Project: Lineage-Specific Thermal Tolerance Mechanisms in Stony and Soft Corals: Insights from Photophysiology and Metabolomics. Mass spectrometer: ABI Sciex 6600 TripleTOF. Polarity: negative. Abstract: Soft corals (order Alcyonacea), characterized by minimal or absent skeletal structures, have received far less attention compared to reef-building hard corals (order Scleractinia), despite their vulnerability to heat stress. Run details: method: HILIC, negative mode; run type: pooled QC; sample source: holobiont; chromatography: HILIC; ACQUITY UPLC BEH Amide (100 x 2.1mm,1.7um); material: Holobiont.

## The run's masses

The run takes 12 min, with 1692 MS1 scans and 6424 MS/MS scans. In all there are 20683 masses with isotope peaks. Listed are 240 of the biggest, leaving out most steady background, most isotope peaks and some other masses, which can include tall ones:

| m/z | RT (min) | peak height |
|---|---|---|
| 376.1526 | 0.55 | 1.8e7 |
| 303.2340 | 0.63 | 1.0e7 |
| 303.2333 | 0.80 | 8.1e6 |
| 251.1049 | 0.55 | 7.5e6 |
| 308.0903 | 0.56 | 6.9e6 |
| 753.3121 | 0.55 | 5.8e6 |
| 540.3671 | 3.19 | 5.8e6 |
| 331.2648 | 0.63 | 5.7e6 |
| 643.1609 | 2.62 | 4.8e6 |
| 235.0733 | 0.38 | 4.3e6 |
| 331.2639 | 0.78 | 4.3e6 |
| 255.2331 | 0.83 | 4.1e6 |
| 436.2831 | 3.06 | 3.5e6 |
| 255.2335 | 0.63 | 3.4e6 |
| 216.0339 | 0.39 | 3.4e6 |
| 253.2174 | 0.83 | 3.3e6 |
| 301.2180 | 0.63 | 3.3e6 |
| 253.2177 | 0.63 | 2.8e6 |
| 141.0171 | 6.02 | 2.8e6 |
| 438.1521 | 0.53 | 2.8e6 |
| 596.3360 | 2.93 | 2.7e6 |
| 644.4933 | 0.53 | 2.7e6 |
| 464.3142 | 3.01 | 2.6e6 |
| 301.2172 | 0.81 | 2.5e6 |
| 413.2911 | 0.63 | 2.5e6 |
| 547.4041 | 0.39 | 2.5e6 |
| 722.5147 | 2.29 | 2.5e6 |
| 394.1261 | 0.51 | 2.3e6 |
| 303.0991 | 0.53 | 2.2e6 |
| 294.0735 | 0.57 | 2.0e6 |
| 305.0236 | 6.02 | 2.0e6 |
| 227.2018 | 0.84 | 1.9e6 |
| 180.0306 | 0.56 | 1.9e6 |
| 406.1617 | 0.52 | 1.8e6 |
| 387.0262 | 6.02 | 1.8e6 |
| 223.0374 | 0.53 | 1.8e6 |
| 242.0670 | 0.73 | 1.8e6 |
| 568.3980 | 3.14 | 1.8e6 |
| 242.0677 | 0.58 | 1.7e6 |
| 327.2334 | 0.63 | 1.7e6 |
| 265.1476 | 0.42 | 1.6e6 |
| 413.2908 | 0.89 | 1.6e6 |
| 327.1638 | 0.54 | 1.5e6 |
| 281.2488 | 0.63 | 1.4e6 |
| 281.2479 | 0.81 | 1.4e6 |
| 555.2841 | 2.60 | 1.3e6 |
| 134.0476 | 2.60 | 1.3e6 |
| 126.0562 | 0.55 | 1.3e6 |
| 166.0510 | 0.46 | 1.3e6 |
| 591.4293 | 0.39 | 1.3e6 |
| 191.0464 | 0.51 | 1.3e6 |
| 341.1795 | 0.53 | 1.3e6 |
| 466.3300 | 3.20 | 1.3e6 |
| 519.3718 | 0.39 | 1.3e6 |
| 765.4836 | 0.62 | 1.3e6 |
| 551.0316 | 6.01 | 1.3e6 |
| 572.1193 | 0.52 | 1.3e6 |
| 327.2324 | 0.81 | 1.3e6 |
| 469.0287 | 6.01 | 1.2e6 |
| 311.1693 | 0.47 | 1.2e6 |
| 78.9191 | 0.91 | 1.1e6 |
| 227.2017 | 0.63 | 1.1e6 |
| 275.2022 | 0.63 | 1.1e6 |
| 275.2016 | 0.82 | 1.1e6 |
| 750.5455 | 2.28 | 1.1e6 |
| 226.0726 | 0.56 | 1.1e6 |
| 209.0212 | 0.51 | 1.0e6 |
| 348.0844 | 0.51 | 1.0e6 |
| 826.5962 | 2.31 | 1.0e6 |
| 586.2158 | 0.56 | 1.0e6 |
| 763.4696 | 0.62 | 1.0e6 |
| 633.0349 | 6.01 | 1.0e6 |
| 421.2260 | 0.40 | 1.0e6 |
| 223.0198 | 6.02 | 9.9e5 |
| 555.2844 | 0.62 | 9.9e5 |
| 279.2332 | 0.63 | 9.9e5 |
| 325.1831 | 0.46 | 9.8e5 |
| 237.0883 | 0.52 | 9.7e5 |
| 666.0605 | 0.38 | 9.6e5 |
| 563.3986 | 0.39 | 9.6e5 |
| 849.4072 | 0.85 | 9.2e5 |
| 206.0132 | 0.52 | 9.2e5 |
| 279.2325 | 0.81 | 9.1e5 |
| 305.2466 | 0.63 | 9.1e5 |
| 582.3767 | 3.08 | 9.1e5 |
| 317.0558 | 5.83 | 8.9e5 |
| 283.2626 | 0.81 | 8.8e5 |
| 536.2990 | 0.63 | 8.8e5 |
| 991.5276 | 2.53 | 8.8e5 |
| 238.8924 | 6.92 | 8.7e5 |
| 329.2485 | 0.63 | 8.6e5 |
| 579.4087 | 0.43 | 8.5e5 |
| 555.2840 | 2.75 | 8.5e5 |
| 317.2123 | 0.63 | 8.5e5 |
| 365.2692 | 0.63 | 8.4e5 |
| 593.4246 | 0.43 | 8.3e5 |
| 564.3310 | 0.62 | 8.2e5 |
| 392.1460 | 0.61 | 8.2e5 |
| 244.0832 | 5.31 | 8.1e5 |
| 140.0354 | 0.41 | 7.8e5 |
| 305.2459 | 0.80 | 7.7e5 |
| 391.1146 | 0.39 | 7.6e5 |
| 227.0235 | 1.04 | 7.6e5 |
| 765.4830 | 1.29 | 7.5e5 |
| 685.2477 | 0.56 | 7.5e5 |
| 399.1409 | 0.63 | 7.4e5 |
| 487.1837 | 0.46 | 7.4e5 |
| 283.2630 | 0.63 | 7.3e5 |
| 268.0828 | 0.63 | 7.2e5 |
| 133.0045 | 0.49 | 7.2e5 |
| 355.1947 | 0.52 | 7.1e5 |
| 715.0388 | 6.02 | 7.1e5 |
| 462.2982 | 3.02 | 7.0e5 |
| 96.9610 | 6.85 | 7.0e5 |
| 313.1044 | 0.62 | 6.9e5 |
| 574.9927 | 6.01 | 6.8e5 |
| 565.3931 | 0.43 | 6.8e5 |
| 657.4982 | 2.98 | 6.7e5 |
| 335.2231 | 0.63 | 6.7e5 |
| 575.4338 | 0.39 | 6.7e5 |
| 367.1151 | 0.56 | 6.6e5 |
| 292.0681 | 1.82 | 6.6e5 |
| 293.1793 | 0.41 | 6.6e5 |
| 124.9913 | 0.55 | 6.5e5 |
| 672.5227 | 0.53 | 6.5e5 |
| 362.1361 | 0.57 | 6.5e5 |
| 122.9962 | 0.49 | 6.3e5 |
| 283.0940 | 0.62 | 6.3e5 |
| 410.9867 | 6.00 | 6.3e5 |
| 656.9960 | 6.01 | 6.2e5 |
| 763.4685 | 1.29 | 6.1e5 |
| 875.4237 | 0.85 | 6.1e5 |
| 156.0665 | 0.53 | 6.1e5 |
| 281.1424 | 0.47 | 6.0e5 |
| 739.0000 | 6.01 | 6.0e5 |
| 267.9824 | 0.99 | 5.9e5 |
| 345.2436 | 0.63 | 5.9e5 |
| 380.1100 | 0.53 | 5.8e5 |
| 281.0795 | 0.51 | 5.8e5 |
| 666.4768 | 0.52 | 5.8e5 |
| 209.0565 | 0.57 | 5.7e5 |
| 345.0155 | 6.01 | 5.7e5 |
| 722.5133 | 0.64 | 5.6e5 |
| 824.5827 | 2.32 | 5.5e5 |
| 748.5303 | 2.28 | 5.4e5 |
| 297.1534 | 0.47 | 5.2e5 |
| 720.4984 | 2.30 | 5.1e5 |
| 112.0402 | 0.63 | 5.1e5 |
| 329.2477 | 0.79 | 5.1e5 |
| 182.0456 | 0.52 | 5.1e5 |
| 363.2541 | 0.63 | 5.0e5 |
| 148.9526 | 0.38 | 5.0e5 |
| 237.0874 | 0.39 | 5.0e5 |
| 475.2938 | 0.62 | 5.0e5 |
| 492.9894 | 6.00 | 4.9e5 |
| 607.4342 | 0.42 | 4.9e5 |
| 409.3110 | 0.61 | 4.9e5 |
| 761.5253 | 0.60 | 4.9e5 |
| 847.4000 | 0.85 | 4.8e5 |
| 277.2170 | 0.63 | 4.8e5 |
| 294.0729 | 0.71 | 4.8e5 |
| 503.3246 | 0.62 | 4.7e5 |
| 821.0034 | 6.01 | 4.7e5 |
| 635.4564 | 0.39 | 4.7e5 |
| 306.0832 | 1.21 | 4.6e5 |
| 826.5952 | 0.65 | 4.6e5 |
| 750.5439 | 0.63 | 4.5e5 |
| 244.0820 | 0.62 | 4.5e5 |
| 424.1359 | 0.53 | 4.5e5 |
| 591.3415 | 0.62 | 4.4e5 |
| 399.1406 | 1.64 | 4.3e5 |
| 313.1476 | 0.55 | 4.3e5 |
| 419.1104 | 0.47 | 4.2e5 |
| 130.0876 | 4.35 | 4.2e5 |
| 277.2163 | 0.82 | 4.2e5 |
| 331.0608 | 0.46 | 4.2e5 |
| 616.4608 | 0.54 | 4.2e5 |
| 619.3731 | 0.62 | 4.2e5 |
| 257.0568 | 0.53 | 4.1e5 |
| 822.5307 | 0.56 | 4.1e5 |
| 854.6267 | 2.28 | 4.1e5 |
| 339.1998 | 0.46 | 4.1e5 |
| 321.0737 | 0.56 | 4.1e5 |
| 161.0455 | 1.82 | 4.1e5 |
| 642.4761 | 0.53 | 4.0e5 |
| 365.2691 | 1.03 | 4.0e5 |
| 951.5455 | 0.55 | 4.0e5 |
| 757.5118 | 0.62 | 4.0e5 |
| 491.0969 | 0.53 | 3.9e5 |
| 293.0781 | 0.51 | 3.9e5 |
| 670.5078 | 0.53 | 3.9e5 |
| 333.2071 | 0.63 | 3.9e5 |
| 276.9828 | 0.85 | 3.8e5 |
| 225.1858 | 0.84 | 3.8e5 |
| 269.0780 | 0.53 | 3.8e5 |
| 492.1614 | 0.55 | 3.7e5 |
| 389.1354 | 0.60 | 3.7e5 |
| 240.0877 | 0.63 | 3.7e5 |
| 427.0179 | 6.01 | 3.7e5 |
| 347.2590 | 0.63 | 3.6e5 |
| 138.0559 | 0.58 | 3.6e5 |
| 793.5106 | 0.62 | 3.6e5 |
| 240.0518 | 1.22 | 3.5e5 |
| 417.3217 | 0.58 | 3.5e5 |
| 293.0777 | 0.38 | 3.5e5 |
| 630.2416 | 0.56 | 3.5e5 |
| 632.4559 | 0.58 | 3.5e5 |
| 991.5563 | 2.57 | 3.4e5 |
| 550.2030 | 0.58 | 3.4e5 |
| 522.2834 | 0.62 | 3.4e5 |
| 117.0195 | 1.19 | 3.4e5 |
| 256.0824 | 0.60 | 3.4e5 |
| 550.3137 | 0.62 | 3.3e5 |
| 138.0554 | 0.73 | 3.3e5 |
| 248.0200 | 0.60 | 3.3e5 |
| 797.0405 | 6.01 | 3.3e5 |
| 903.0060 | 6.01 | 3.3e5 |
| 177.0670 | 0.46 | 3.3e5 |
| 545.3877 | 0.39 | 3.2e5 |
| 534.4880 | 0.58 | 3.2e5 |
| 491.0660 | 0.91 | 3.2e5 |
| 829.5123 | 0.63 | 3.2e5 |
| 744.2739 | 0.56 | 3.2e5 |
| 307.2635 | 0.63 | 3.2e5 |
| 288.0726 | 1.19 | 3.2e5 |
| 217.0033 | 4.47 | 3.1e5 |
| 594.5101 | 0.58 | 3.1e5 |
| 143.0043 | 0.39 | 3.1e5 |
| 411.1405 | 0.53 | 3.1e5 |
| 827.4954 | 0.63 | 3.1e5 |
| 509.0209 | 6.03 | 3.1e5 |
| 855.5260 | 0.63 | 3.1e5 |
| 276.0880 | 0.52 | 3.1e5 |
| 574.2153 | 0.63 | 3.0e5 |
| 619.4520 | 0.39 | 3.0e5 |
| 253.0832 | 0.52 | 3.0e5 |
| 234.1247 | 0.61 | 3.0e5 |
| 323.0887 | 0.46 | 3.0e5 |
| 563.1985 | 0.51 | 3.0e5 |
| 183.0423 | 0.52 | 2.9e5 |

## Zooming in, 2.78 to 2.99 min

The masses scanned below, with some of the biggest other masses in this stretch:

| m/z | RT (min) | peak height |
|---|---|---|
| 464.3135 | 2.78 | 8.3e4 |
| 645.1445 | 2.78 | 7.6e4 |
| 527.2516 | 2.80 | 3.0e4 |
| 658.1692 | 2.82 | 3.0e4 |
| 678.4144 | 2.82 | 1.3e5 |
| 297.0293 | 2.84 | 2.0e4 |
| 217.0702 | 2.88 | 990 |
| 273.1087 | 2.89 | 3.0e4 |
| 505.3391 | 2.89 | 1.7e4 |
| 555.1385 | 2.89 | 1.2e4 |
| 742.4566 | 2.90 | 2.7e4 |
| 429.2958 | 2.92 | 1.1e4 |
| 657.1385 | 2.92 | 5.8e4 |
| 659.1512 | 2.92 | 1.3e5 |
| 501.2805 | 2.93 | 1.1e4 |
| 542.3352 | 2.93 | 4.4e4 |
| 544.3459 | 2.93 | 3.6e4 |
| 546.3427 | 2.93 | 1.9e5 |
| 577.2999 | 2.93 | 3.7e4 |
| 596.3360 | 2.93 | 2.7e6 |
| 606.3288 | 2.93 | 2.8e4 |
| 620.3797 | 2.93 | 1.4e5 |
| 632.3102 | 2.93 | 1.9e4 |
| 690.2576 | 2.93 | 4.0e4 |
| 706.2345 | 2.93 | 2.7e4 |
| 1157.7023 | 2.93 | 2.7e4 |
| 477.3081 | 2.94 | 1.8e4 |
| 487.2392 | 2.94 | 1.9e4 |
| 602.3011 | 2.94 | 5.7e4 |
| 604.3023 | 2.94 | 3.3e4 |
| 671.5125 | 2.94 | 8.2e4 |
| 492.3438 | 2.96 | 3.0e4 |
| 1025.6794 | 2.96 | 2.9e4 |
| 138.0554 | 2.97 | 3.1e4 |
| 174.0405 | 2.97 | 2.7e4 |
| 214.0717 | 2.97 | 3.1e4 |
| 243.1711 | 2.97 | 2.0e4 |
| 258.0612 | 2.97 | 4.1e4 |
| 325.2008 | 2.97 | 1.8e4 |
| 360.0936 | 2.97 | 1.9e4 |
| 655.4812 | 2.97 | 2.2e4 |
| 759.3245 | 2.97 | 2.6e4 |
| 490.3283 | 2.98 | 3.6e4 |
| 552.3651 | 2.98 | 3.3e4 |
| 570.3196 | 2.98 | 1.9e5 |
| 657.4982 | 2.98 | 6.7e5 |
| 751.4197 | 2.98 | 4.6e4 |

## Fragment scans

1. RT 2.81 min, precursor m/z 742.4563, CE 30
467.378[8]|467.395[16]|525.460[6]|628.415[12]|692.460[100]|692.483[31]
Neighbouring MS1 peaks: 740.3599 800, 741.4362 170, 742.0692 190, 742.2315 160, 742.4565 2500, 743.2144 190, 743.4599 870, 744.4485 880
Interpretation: Ion formula probably C40H70ClNO7P-. This scan alone may not settle the call.

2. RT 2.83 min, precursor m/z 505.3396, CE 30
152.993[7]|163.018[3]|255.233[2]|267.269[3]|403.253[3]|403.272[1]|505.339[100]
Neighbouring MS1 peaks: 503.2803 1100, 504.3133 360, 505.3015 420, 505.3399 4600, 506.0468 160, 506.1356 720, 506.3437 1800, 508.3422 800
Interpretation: Tentative formulas, best first: C27H45N4O5-, score 0.24. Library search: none.

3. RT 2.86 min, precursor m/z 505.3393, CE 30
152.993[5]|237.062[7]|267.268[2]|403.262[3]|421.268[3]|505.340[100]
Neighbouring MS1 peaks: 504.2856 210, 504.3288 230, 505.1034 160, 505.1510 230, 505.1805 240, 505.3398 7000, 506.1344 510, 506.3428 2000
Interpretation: Tentative formulas, best first: C27H45N4O5-, score 0.21. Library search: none.

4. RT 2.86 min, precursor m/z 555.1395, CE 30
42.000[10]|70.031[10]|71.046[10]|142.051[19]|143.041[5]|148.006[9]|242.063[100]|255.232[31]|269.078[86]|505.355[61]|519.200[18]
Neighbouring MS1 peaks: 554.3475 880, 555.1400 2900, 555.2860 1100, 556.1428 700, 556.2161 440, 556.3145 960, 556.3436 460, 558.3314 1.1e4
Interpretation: By mass alone: 142.051 C6H8NO3-, 70.031 C3H4NO-. No formula scored well. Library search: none.

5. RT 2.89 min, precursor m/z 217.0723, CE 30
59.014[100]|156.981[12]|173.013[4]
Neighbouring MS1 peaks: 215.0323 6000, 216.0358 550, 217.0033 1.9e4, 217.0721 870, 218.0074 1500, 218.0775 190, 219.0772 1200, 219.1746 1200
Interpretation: Ion formula C9H13O6-; adduct and structure open.

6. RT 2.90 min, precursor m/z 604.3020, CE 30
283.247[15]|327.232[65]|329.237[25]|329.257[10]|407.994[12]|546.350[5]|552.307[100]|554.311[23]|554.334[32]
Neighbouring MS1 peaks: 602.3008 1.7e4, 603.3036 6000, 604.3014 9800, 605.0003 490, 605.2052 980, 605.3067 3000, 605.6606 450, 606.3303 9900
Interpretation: A weak lead: LPC 22:6, C30H50NO7P, [M+Cl]-. The selected precursor is its M+2 isotope peak.

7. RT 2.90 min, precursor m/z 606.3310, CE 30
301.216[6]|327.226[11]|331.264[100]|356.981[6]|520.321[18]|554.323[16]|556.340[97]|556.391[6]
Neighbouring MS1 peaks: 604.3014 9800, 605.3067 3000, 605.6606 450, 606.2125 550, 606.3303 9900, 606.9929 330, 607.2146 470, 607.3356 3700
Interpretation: Tentative formulas, best first: C30H54ClNO7P-, score 0.13. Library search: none.

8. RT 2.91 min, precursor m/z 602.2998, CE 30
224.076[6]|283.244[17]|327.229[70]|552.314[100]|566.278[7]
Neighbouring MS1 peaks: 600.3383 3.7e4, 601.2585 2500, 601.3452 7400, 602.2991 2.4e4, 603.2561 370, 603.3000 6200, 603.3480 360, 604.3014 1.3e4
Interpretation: Ion formula C30H50ClNO7P-; adduct and structure open.

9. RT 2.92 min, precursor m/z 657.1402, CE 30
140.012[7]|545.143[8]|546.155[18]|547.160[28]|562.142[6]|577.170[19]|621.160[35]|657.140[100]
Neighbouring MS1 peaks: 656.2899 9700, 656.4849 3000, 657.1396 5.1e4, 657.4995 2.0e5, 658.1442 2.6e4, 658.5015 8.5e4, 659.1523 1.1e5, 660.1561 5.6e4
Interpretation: Neutral losses: HCl to 621.160, HPO3 to 577.170. No formula scored well. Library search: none. The spectrum may be mixed.

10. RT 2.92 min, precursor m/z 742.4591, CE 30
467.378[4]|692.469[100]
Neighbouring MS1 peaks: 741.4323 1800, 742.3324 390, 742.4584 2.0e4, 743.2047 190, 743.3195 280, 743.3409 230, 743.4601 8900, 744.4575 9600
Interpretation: Ion formula probably C40H70ClNO7P-. This scan alone may not settle the call.

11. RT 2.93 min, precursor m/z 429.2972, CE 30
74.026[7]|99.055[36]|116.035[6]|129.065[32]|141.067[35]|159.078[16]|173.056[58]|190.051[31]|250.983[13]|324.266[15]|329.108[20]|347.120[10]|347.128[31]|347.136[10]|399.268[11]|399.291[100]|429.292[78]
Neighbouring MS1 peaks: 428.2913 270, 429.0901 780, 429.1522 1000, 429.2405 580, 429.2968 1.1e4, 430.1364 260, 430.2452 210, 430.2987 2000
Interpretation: C22H41N2O6-; most likely C22H42N2O6 as [M-H]-. No structure assigned.

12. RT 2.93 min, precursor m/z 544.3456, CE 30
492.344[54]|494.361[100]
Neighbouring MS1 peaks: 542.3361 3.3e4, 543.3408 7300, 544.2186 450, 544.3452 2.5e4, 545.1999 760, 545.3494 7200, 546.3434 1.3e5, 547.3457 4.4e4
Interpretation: Tentative formulas, best first: C32H50NO4S-, score 0.39. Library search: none.

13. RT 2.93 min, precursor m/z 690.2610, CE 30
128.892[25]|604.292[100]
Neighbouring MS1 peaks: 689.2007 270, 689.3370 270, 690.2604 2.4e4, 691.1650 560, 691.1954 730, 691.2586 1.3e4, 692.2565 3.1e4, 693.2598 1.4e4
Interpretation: Tentative formulas, best first: C34H44NO12S-, score 0.10. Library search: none.

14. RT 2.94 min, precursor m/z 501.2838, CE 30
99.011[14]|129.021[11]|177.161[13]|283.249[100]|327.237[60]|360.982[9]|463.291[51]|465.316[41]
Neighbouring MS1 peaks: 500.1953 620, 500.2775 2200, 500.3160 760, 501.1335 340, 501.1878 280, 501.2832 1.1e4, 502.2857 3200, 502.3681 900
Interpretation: Ion formula probably C29H41O7-. This scan alone may not settle the call.

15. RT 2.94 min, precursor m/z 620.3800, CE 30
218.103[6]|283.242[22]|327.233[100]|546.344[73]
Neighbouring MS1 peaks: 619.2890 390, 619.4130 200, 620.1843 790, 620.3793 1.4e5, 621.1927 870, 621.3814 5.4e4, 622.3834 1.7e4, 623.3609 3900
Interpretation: Tentative formulas, best first: C34H54NO9-, score 0.50. Top candidate: [M-H]- of C34H55NO9. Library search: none.

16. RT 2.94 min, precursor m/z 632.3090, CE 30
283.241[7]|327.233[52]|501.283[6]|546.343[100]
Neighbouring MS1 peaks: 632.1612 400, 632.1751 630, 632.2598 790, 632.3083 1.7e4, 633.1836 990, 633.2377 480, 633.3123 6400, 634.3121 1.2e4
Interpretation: Tentative formulas, best first: C30H50NO11S-, score 0.09. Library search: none.

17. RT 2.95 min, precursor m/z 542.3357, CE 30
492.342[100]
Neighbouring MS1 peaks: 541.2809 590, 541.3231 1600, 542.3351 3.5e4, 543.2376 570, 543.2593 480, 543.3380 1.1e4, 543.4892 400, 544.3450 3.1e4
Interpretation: Tentative formulas, best first: C25H54NO7P2-, score 0.33. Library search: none.

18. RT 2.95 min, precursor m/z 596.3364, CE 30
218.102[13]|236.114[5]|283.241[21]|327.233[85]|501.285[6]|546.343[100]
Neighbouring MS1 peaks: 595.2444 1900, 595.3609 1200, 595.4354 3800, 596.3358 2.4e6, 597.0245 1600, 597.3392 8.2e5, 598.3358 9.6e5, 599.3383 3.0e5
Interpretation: Tentatively LDGCC 22:6, CCC=CCC=CCC=CCC=CCC=CCC=CCCC(=O)OCC(O)COC(OCC[N+](C)(C)C)C(=O)[O-] or a related isomer (C32H51NO7, [M+Cl]-).

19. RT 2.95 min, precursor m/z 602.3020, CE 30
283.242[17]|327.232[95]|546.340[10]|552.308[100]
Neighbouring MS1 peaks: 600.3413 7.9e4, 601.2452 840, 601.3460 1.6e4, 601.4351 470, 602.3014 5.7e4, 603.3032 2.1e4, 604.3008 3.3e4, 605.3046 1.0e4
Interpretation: A weak lead: LPC 22:6, C30H50NO7P, [M+Cl]-.

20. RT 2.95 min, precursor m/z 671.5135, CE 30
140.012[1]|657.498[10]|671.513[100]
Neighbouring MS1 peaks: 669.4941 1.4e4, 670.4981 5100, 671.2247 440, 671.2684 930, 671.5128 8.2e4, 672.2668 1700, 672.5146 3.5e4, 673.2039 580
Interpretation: C37H72N2O6P-; most likely C37H73N2O6P as [M-H]-. No structure assigned. Class: Sphingolipids.

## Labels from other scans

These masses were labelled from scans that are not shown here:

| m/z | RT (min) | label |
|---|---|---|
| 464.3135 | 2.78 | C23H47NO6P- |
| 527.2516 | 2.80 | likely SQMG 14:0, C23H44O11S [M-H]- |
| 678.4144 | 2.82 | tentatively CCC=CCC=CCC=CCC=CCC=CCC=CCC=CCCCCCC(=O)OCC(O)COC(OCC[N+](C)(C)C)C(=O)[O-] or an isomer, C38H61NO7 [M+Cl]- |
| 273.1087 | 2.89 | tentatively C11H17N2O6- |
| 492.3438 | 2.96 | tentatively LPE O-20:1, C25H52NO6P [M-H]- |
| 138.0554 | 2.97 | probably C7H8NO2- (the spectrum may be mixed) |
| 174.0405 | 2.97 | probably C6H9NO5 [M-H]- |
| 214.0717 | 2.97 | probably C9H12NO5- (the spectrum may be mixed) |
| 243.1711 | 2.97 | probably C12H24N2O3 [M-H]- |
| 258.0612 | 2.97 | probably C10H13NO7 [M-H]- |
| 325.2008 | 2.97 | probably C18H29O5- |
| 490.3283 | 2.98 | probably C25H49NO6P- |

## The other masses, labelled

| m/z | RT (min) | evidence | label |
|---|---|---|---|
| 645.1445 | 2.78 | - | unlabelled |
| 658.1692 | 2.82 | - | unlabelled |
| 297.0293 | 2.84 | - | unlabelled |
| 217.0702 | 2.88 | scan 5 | C9H13O6- |
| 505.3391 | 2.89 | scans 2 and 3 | unlabelled |
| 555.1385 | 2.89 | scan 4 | unlabelled |
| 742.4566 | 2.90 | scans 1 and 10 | tentatively C40H70ClNO7P- |
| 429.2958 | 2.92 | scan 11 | probably C22H42N2O6 [M-H]- |
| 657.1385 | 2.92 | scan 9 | unlabelled |
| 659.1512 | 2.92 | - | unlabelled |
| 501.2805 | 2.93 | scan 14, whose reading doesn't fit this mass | unlabelled |
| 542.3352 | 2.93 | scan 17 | unlabelled |
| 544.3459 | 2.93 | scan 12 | unlabelled |
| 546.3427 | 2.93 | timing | probably an in-source fragment of the molecule that gives 596.3360 (tentatively LDGCC 22:6 or an isomer) |
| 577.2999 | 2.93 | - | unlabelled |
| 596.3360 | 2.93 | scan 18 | tentatively LDGCC 22:6 or an isomer, C32H51NO7 [M+Cl]- |
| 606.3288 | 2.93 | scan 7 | unlabelled |
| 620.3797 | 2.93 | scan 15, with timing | probably [M+CH3COO]- of the molecule that gives 596.3360 (tentatively LDGCC 22:6 or an isomer) |
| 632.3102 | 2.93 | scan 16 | unlabelled |
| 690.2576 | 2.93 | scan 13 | unlabelled |
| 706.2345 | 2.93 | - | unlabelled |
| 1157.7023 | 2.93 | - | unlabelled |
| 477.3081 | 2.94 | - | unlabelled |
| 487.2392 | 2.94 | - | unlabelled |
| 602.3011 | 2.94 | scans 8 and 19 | tentatively LPC 22:6, C30H50NO7P [M+Cl]- |
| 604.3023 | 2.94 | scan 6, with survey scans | probably an isotope peak of 602.3011 |
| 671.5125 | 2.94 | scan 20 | probably C37H73N2O6P [M-H]- |
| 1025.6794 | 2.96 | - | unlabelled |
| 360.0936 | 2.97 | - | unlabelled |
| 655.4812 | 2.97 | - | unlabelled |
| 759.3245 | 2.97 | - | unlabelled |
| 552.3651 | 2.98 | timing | probably [M+CH3COO]- of the molecule that gives 492.3438 (tentatively LPE O-20:1) |
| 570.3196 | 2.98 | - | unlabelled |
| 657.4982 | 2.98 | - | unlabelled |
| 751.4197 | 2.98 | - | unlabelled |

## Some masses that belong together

- At 2.93 min, 3 masses probably come from one molecule, tentatively LDGCC 22:6 or an isomer (C32H51NO7): 596.3360 [M+Cl]-, 620.3797 [M+CH3COO]- and 546.3427 fragment.
- At 2.96 min, 2 masses probably come from one molecule, tentatively LPE O-20:1 (C25H52NO6P): 492.3438 [M-H]- and 552.3651 [M+CH3COO]-.